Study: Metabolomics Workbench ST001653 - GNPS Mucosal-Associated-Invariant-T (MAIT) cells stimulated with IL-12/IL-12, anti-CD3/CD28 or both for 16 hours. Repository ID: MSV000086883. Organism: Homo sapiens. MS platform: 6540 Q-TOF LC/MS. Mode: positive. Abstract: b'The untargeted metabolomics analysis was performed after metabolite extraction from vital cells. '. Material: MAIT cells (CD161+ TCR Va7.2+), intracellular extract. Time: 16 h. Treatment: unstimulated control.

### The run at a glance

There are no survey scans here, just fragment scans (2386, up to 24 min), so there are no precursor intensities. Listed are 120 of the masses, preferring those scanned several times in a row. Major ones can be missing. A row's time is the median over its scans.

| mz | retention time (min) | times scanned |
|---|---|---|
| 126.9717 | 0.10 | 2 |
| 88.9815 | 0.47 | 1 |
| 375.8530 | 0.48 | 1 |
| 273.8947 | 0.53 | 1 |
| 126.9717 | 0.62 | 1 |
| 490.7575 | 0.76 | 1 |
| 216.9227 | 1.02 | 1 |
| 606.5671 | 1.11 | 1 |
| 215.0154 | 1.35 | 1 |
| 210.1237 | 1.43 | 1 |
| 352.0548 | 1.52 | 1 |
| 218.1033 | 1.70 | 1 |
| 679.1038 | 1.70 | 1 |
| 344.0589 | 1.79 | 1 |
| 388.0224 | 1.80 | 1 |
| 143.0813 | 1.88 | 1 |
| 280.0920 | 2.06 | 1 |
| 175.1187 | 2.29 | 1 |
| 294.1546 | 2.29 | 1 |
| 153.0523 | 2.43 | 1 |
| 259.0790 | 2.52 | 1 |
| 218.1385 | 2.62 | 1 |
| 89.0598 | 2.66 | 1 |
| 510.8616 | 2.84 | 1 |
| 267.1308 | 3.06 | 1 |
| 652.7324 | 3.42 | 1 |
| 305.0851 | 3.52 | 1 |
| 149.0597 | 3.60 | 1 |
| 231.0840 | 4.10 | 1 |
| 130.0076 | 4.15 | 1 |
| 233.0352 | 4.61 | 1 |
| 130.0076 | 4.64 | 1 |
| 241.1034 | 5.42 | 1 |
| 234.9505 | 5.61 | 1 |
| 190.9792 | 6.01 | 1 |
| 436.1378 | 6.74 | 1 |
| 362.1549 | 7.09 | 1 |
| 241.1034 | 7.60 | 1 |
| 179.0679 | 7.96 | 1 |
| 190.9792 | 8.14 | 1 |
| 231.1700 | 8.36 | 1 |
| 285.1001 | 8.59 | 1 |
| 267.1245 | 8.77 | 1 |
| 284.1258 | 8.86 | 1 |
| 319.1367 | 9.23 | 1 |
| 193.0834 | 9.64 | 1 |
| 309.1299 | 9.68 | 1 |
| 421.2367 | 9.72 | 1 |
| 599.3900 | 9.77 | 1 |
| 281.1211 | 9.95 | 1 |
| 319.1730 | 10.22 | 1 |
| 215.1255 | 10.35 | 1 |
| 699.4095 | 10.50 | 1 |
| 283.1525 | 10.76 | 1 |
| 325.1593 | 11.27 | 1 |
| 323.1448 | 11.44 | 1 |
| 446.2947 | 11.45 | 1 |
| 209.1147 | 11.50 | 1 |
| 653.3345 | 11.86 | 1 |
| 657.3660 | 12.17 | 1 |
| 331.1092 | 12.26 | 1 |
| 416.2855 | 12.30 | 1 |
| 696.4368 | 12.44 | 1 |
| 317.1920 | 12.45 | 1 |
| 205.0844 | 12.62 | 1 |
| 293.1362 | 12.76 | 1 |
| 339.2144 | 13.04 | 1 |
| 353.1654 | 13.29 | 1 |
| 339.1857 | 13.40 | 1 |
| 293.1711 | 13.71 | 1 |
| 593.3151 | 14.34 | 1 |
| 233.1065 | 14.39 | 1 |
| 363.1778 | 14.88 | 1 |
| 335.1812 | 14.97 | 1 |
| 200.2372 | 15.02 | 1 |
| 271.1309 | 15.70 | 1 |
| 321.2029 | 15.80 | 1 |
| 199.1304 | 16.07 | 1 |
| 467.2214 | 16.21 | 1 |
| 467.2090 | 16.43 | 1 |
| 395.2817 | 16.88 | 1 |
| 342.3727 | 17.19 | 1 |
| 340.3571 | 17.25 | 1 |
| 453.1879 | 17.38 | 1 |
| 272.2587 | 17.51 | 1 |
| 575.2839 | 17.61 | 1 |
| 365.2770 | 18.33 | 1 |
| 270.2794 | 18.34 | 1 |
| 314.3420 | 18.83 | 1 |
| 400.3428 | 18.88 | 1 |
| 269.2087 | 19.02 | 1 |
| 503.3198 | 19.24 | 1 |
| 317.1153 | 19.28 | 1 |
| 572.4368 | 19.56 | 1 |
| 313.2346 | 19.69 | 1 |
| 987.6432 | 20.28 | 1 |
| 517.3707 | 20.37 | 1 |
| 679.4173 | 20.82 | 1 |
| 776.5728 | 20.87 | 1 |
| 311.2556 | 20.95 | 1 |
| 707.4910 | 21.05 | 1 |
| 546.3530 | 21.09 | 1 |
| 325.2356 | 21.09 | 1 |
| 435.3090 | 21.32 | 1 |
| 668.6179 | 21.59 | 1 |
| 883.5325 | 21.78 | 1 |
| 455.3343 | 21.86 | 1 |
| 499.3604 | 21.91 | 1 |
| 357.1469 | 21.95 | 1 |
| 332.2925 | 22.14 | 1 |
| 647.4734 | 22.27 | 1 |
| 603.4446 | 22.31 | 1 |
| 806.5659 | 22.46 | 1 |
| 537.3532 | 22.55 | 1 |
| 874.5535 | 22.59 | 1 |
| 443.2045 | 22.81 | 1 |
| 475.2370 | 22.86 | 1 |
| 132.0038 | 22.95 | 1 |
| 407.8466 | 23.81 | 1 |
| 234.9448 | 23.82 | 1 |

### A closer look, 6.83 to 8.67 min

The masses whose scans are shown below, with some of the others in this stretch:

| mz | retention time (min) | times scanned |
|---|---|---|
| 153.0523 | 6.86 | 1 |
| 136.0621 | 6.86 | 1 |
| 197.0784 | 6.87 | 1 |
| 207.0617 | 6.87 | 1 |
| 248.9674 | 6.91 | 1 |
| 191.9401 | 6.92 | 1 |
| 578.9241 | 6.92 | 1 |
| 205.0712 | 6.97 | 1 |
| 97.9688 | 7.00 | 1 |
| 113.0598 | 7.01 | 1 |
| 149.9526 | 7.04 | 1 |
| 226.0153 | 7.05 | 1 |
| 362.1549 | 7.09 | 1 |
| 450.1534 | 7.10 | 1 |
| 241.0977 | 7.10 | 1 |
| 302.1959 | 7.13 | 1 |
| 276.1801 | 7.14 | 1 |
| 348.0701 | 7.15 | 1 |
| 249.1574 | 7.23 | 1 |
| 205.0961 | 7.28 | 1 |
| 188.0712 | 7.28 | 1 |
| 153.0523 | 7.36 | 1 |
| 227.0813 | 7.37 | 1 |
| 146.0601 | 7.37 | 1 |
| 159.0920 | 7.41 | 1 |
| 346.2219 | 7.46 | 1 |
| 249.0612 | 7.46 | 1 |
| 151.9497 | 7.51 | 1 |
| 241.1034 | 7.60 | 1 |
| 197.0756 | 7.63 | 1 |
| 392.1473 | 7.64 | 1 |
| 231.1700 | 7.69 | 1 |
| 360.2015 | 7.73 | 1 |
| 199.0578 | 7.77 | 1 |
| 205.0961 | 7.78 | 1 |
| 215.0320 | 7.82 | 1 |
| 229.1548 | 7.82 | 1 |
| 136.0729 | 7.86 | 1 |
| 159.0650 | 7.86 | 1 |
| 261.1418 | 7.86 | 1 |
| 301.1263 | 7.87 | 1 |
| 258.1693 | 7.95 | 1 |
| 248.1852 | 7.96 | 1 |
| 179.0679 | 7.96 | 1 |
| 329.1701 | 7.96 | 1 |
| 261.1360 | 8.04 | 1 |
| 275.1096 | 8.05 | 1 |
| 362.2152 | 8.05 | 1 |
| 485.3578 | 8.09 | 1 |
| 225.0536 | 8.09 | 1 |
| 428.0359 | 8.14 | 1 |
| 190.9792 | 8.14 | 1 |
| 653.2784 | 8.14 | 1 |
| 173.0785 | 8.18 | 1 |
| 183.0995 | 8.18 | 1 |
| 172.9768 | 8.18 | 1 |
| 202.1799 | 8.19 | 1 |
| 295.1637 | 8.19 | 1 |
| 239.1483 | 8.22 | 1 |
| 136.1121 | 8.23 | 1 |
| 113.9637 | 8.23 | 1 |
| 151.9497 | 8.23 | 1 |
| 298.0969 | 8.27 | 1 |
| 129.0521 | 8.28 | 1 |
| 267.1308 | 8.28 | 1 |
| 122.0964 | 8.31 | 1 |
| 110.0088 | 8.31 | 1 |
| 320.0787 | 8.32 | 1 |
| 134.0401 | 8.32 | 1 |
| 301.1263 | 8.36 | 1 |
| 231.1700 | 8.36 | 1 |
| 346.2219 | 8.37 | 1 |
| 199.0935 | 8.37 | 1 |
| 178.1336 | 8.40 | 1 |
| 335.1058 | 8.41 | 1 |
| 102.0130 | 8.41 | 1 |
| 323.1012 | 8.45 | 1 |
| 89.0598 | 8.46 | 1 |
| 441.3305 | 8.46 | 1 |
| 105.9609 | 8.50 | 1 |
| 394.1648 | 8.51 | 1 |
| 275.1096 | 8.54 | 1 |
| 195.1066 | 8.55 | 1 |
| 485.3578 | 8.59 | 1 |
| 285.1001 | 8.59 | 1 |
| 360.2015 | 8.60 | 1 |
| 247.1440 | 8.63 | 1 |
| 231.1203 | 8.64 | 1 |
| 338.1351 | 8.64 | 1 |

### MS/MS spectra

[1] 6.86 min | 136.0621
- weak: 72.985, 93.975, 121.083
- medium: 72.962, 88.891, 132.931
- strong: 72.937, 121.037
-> Ion formula C5H6N5+; adduct and structure open. A better scan would help confirm this. Some main peaks are unassigned, so the spectrum may be mixed.

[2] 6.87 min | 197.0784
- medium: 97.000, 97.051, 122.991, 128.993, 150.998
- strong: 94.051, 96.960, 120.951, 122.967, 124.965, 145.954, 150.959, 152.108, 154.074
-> Losses from the precursor: HNCO to 154.074.

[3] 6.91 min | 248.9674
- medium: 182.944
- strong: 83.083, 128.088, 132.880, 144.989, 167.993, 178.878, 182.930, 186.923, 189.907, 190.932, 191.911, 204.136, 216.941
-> Likely inorganic or metal-containing ion. (p = 0.65)

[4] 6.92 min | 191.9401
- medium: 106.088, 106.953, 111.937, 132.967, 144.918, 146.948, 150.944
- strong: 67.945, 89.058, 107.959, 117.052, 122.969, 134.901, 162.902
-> Likely inorganic or metal-containing ion. (p = 0.65)

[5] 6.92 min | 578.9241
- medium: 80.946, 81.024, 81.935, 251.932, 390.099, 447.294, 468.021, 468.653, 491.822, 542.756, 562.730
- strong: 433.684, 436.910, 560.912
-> Likely inorganic or metal-containing ion. (p = 0.65)

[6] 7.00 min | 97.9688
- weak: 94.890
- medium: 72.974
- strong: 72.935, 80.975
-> Likely inorganic or metal-containing ion. (p = 0.80)

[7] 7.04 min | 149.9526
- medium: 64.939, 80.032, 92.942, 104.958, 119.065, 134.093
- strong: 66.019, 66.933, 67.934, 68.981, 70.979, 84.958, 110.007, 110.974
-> Likely inorganic or metal-containing ion. A better scan would help confirm this. (p = 0.74)

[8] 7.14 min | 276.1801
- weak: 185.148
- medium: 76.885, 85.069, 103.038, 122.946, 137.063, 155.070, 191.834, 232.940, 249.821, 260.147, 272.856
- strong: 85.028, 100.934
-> Ion formula probably C13H26NO5+. Some main peaks are unassigned, so the spectrum may be mixed.

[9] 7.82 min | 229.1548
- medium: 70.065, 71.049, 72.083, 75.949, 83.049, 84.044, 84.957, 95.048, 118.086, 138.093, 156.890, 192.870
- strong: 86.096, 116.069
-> C11H21N2O3+; most likely C11H20N2O3 as [M+H]+. No structure assigned. (p = 0.92). Likely class: Carboxylic acids and derivatives.
Candidates for C11H20N2O3 [M+H]+, with the chance of each:
  Leucylproline, CC(C)CC(N)C(=O)N1CCCC1C(=O)O, p=0.18
  H-Ile-Pro-OH, CCC(C)C(N)C(=O)N1CCCC1C(=O)O, p=0.07
  something else, p=0.75
Peak formulas, by exact mass:
  118.086 C5H12NO2+ (loss of C6H9NO)
  86.096 C5H12N+ (loss of C6H9NO3)
  84.044 C4H6NO+ (loss of C7H15NO2)
  83.049 C5H7O+ (loss of C6H14N2O2)
  71.049 C4H7O+ (loss of C7H14N2O2)
  70.065 C4H8N+ (loss of C7H13NO3)

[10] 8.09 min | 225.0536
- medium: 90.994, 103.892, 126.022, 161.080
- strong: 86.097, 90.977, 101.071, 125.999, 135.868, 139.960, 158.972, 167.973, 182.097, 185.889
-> Small ions: 101.071 C4H9N2O+, 86.097 C5H12N+. Possible markers: 86.097 (leucine or isoleucine immonium).

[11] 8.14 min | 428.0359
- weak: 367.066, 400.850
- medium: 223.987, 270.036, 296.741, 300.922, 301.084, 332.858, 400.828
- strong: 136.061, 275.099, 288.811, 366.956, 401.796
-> Ion formula probably C10H16N5O10P2+. Some main peaks are unassigned, so the spectrum may be mixed.

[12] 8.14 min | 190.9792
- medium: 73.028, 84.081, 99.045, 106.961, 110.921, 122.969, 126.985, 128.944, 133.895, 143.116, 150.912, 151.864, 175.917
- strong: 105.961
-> Likely inorganic or metal-containing ion. (p = 0.65)

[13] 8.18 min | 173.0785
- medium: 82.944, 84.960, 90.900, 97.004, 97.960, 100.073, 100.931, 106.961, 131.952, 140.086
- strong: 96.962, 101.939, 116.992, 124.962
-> Likely inorganic or metal-containing ion. A better scan would help confirm this. (p = 0.78)

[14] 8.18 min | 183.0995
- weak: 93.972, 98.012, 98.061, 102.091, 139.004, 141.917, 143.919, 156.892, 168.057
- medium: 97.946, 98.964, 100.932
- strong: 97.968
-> Likely inorganic or metal-containing ion. (p = 0.80)

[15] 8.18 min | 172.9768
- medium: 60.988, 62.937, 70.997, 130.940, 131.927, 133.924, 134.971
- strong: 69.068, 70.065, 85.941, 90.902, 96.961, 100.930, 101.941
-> Likely inorganic or metal-containing ion. (p = 0.65)

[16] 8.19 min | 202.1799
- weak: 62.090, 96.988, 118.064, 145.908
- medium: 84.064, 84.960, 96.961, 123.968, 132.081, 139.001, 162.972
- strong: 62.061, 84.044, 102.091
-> Tentatively 4-Hydroxy-1-(2-hydroxyethyl)-2,2,6,6-tetramethylpiperidine, CC1(C)CC(O)CC(C)(C)N1CCO (C11H23NO2, [M+H]+). A better scan would help confirm this. (p = 0.56).
Candidates for C11H23NO2 [M+H]+, with the chance of each:
  4-Hydroxy-1-(2-hydroxyethyl)-2,2,6,6-tetramethylpiperidine, CC1(C)CC(O)CC(C)(C)N1CCO, p=0.56
  something else, p=0.44
Peak formulas, by exact mass:
  102.091 C5H12NO+ (loss of C6H12O)
  84.044 C4H6NO+
  62.061 C2H8NO+ (loss of C9H16O)

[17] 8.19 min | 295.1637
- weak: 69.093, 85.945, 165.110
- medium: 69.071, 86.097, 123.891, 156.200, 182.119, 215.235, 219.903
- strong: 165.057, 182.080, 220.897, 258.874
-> Ion formula probably C15H23N2O4+. A better scan would help confirm this. (p = 0.73).
Candidates for C15H22N2O4 [M+H]+, with the chance of each:
  H-Leu-Tyr-OH, CC(C)CC(N)C(=O)NC(Cc1ccc(O)cc1)C(=O)O, p=0.27
  Ile-Tyr, CCC(C)C(N)C(=O)NC(Cc1ccc(O)cc1)C(=O)O, p=0.11
  something else, p=0.62
Peak formulas, by exact mass:
  182.080 C9H12NO3+ (loss of C6H11NO)
  165.057 C12H7N+•
  69.071 C5H9+

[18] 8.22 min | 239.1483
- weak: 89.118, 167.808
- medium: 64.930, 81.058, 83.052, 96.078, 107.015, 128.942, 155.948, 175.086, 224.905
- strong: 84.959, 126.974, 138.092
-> Ion formula probably C10H23O6+. A better scan would help confirm this. Some main peaks are unassigned, so the spectrum may be mixed.

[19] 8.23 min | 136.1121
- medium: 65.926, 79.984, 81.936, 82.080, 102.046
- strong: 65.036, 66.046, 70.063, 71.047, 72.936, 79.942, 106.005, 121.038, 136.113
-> Ion formula probably C9H14N+. Some main peaks are unassigned, so the spectrum may be mixed.

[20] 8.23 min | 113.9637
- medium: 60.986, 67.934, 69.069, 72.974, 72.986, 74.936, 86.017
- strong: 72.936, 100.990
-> Likely inorganic or metal-containing ion. (p = 0.65)

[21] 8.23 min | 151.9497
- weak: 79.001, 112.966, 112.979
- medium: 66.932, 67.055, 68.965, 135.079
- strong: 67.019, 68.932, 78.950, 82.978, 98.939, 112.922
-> Likely inorganic or metal-containing ion. (p = 0.65)

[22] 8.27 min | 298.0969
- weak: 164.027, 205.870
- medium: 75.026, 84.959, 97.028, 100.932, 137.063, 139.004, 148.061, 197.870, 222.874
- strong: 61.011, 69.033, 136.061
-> C11H15N5O3S, [M+H]+: 5'-methylthioadenosine or an isomer (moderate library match). CSCC1OC(n2cnc3c(N)ncnc32)C(O)C1O. Class: Nucleosides, nucleotides, and analogues > 5-deoxyribonucleosides.
Peak formulas, by exact mass:
  136.061 C5H6N5+ (loss of C6H10O3S)
  97.028 C5H5O2+
  75.026 C3H7S+
  69.033 C4H5O+
  61.011 C2H5S+

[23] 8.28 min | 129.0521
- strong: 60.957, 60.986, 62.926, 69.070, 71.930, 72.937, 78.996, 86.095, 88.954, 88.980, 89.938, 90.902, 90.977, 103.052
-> Likely inorganic or metal-containing ion. A better scan would help confirm this. (p = 0.77)

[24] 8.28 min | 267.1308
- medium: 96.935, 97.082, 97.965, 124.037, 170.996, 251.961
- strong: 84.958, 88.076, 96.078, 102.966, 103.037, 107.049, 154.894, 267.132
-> Small ions: 88.076 C4H10NO+.

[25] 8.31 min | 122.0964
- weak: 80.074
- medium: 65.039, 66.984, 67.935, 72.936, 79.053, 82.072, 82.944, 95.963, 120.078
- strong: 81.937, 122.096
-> Ion formula probably C8H12N+. A better scan would help confirm this.

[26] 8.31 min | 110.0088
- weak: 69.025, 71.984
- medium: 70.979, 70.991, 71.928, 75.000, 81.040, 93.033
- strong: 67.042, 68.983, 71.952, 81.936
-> Likely inorganic or metal-containing ion. A better scan would help confirm this. (p = 0.78)

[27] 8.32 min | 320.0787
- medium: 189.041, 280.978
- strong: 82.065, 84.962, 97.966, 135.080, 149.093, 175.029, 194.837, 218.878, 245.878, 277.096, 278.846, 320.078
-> Comes out with scan 22, and the two masses fit one molecule, C11H15N5O3S, as [M+H]+ there and [M+Na]+ here. So this ion is probably C11H15N5NaO3S+.

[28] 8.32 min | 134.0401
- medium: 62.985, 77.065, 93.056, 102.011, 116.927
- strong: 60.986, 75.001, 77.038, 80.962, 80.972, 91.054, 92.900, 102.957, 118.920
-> No confident match or formula.

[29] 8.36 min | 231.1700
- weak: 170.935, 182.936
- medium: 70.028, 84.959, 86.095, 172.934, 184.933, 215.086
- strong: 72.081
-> C11H23N2O3+; most likely C11H22N2O3 as [M+H]+. No structure assigned. (p = 0.83). Likely class: Carboxylic acids and derivatives. A better scan would help confirm this.
Candidates for C11H22N2O3 [M+H]+, with the chance of each:
  Valylleucine, CC(C)CC(NC(=O)C(N)C(C)C)C(=O)O, p=0.12
  ValylIsoleucine, CCC(C)C(NC(=O)C(N)C(C)C)C(=O)O, p=0.05
  something else, p=0.83
Peak formulas, by exact mass:
  72.081 C4H10N+ (loss of C7H13NO3)
  70.028 C3H4NO+ (loss of C8H19NO2)

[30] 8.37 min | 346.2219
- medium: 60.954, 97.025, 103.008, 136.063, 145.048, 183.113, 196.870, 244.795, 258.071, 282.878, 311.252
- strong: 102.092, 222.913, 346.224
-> Ion formula C17H32NO6+; adduct and structure open. A better scan would help confirm this.

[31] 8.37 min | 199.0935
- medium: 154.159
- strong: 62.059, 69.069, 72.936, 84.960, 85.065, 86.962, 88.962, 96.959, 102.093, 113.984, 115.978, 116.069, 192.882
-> Small ions: 69.069 C5H9+.

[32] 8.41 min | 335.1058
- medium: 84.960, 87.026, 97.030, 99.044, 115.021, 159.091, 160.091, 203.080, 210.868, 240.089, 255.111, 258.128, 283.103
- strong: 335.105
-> Ion formula probably C16H19N2O4S+.

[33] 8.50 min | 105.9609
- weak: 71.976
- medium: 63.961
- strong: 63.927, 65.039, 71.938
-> Likely inorganic or metal-containing ion. (p = 0.65)

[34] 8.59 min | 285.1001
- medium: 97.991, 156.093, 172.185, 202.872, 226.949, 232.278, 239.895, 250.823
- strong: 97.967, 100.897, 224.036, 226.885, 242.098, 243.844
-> Ion formula probably C14H18KN2O2+. This ion alone may not settle the call. Some main peaks are unassigned, so the spectrum may be mixed.

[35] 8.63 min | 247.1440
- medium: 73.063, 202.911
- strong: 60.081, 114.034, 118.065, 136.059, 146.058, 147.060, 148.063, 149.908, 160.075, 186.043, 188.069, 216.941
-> Ion formula C14H19N2O2+; adduct and structure open. Some main peaks are unassigned, so the spectrum may be mixed.

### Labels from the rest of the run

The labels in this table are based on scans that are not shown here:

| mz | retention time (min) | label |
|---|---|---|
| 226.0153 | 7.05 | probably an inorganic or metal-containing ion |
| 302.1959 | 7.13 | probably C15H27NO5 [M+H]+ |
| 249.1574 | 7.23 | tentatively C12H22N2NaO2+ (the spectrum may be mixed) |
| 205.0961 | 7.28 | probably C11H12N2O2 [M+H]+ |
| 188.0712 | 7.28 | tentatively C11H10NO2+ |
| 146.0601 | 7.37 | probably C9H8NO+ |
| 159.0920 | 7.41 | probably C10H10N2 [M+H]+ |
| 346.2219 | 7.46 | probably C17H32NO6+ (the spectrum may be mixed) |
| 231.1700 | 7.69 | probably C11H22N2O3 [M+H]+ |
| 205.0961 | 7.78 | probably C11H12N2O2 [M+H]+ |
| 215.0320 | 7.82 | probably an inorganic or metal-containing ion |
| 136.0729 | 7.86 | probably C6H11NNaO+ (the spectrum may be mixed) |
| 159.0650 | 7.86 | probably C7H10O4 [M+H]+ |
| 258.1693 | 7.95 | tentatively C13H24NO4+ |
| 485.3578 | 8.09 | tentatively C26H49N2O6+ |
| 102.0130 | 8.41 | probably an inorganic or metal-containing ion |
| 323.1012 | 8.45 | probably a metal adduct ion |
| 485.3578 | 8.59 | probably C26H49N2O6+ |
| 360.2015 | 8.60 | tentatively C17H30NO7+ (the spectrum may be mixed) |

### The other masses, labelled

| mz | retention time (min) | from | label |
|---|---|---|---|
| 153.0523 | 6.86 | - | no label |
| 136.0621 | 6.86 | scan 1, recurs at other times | probably C5H6N5+ (the spectrum may be mixed) (perhaps background, or a peak's tail) |
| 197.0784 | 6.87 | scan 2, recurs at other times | no label (perhaps background, or a peak's tail) |
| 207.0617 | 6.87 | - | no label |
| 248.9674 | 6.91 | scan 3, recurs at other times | probably an inorganic or metal-containing ion (perhaps background, or a peak's tail) |
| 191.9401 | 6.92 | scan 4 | probably an inorganic or metal-containing ion |
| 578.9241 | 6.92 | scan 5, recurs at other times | probably an inorganic or metal-containing ion (perhaps background, or a peak's tail) |
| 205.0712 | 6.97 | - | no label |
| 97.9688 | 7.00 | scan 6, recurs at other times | probably an inorganic or metal-containing ion (perhaps background, or a peak's tail) |
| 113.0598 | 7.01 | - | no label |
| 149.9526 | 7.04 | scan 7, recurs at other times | probably an inorganic or metal-containing ion (perhaps background, or a peak's tail) |
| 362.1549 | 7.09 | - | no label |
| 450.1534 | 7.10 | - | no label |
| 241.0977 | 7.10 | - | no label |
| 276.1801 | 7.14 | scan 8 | tentatively C13H26NO5+ (the spectrum may be mixed) |
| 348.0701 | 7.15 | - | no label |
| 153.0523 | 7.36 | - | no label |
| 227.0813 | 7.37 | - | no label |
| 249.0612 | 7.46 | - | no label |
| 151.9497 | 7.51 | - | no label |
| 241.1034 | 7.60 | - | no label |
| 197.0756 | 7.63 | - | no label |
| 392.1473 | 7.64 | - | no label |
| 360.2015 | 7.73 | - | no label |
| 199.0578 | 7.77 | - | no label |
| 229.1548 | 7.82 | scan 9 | probably C11H20N2O3 [M+H]+ |
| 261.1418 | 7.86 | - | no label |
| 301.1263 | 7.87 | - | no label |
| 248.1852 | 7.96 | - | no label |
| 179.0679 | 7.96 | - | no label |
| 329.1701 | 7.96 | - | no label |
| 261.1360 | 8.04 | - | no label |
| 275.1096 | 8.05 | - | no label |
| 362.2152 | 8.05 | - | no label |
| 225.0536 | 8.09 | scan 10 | no label |
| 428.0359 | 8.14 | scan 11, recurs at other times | tentatively C10H16N5O10P2+ (the spectrum may be mixed) (perhaps background, or a peak's tail) |
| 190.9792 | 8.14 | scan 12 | probably an inorganic or metal-containing ion |
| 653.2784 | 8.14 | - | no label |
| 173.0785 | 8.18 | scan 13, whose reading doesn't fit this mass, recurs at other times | no label (perhaps background, or a peak's tail) |
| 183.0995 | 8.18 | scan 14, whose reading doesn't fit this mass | no label |
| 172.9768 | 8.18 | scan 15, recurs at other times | probably an inorganic or metal-containing ion (perhaps background, or a peak's tail) |
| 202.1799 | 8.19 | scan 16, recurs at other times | tentatively 4-Hydroxy-1-(2-hydroxyethyl)-2,2,6,6-tetramethylpiperidine, C11H23NO2 [M+H]+, usually a lab contaminant (perhaps background, or a peak's tail) |
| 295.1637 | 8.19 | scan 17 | tentatively C15H23N2O4+ |
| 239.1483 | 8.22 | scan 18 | tentatively C10H23O6+ (the spectrum may be mixed) |
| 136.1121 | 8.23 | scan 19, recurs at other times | tentatively C9H14N+ (the spectrum may be mixed) (perhaps background, or a peak's tail) |
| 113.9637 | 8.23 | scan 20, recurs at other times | probably an inorganic or metal-containing ion (perhaps background, or a peak's tail) |
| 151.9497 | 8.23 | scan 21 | probably an inorganic or metal-containing ion |
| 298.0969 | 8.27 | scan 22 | tentatively 5'-methylthioadenosine or an isomer, C11H15N5O3S [M+H]+ |
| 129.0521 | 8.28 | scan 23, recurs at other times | probably an inorganic or metal-containing ion (perhaps background, or a peak's tail) |
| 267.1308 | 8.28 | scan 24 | no label |
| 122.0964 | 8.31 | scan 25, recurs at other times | tentatively C8H12N+ (perhaps background, or a peak's tail) |
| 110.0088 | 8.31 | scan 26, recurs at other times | probably an inorganic or metal-containing ion (perhaps background, or a peak's tail) |
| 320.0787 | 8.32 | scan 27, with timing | probably [M+Na]+ of the molecule that gives 298.0969 (tentatively 5'-methylthioadenosine or an isomer) |
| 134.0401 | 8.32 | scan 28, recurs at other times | no label (perhaps background, or a peak's tail) |
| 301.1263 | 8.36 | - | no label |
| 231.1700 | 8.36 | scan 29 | probably C11H22N2O3 [M+H]+ |
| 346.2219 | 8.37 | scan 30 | probably C17H32NO6+ |
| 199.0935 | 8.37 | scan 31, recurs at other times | no label (perhaps background, or a peak's tail) |
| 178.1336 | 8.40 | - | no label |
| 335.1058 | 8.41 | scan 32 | tentatively C16H19N2O4S+ |
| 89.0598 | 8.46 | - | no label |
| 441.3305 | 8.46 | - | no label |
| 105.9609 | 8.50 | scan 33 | probably an inorganic or metal-containing ion |
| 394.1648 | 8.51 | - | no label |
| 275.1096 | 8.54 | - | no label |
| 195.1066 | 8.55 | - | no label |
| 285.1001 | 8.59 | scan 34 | tentatively C14H18KN2O2+ (the spectrum may be mixed) |
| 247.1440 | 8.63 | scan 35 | probably C14H19N2O2+ (the spectrum may be mixed) |
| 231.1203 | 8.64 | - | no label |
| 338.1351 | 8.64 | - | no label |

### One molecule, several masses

- At 8.27 min, 2 masses probably come from one molecule, tentatively 5'-methylthioadenosine or an isomer (C11H15N5O3S): 298.0969 [M+H]+ and 320.0787 [M+Na]+.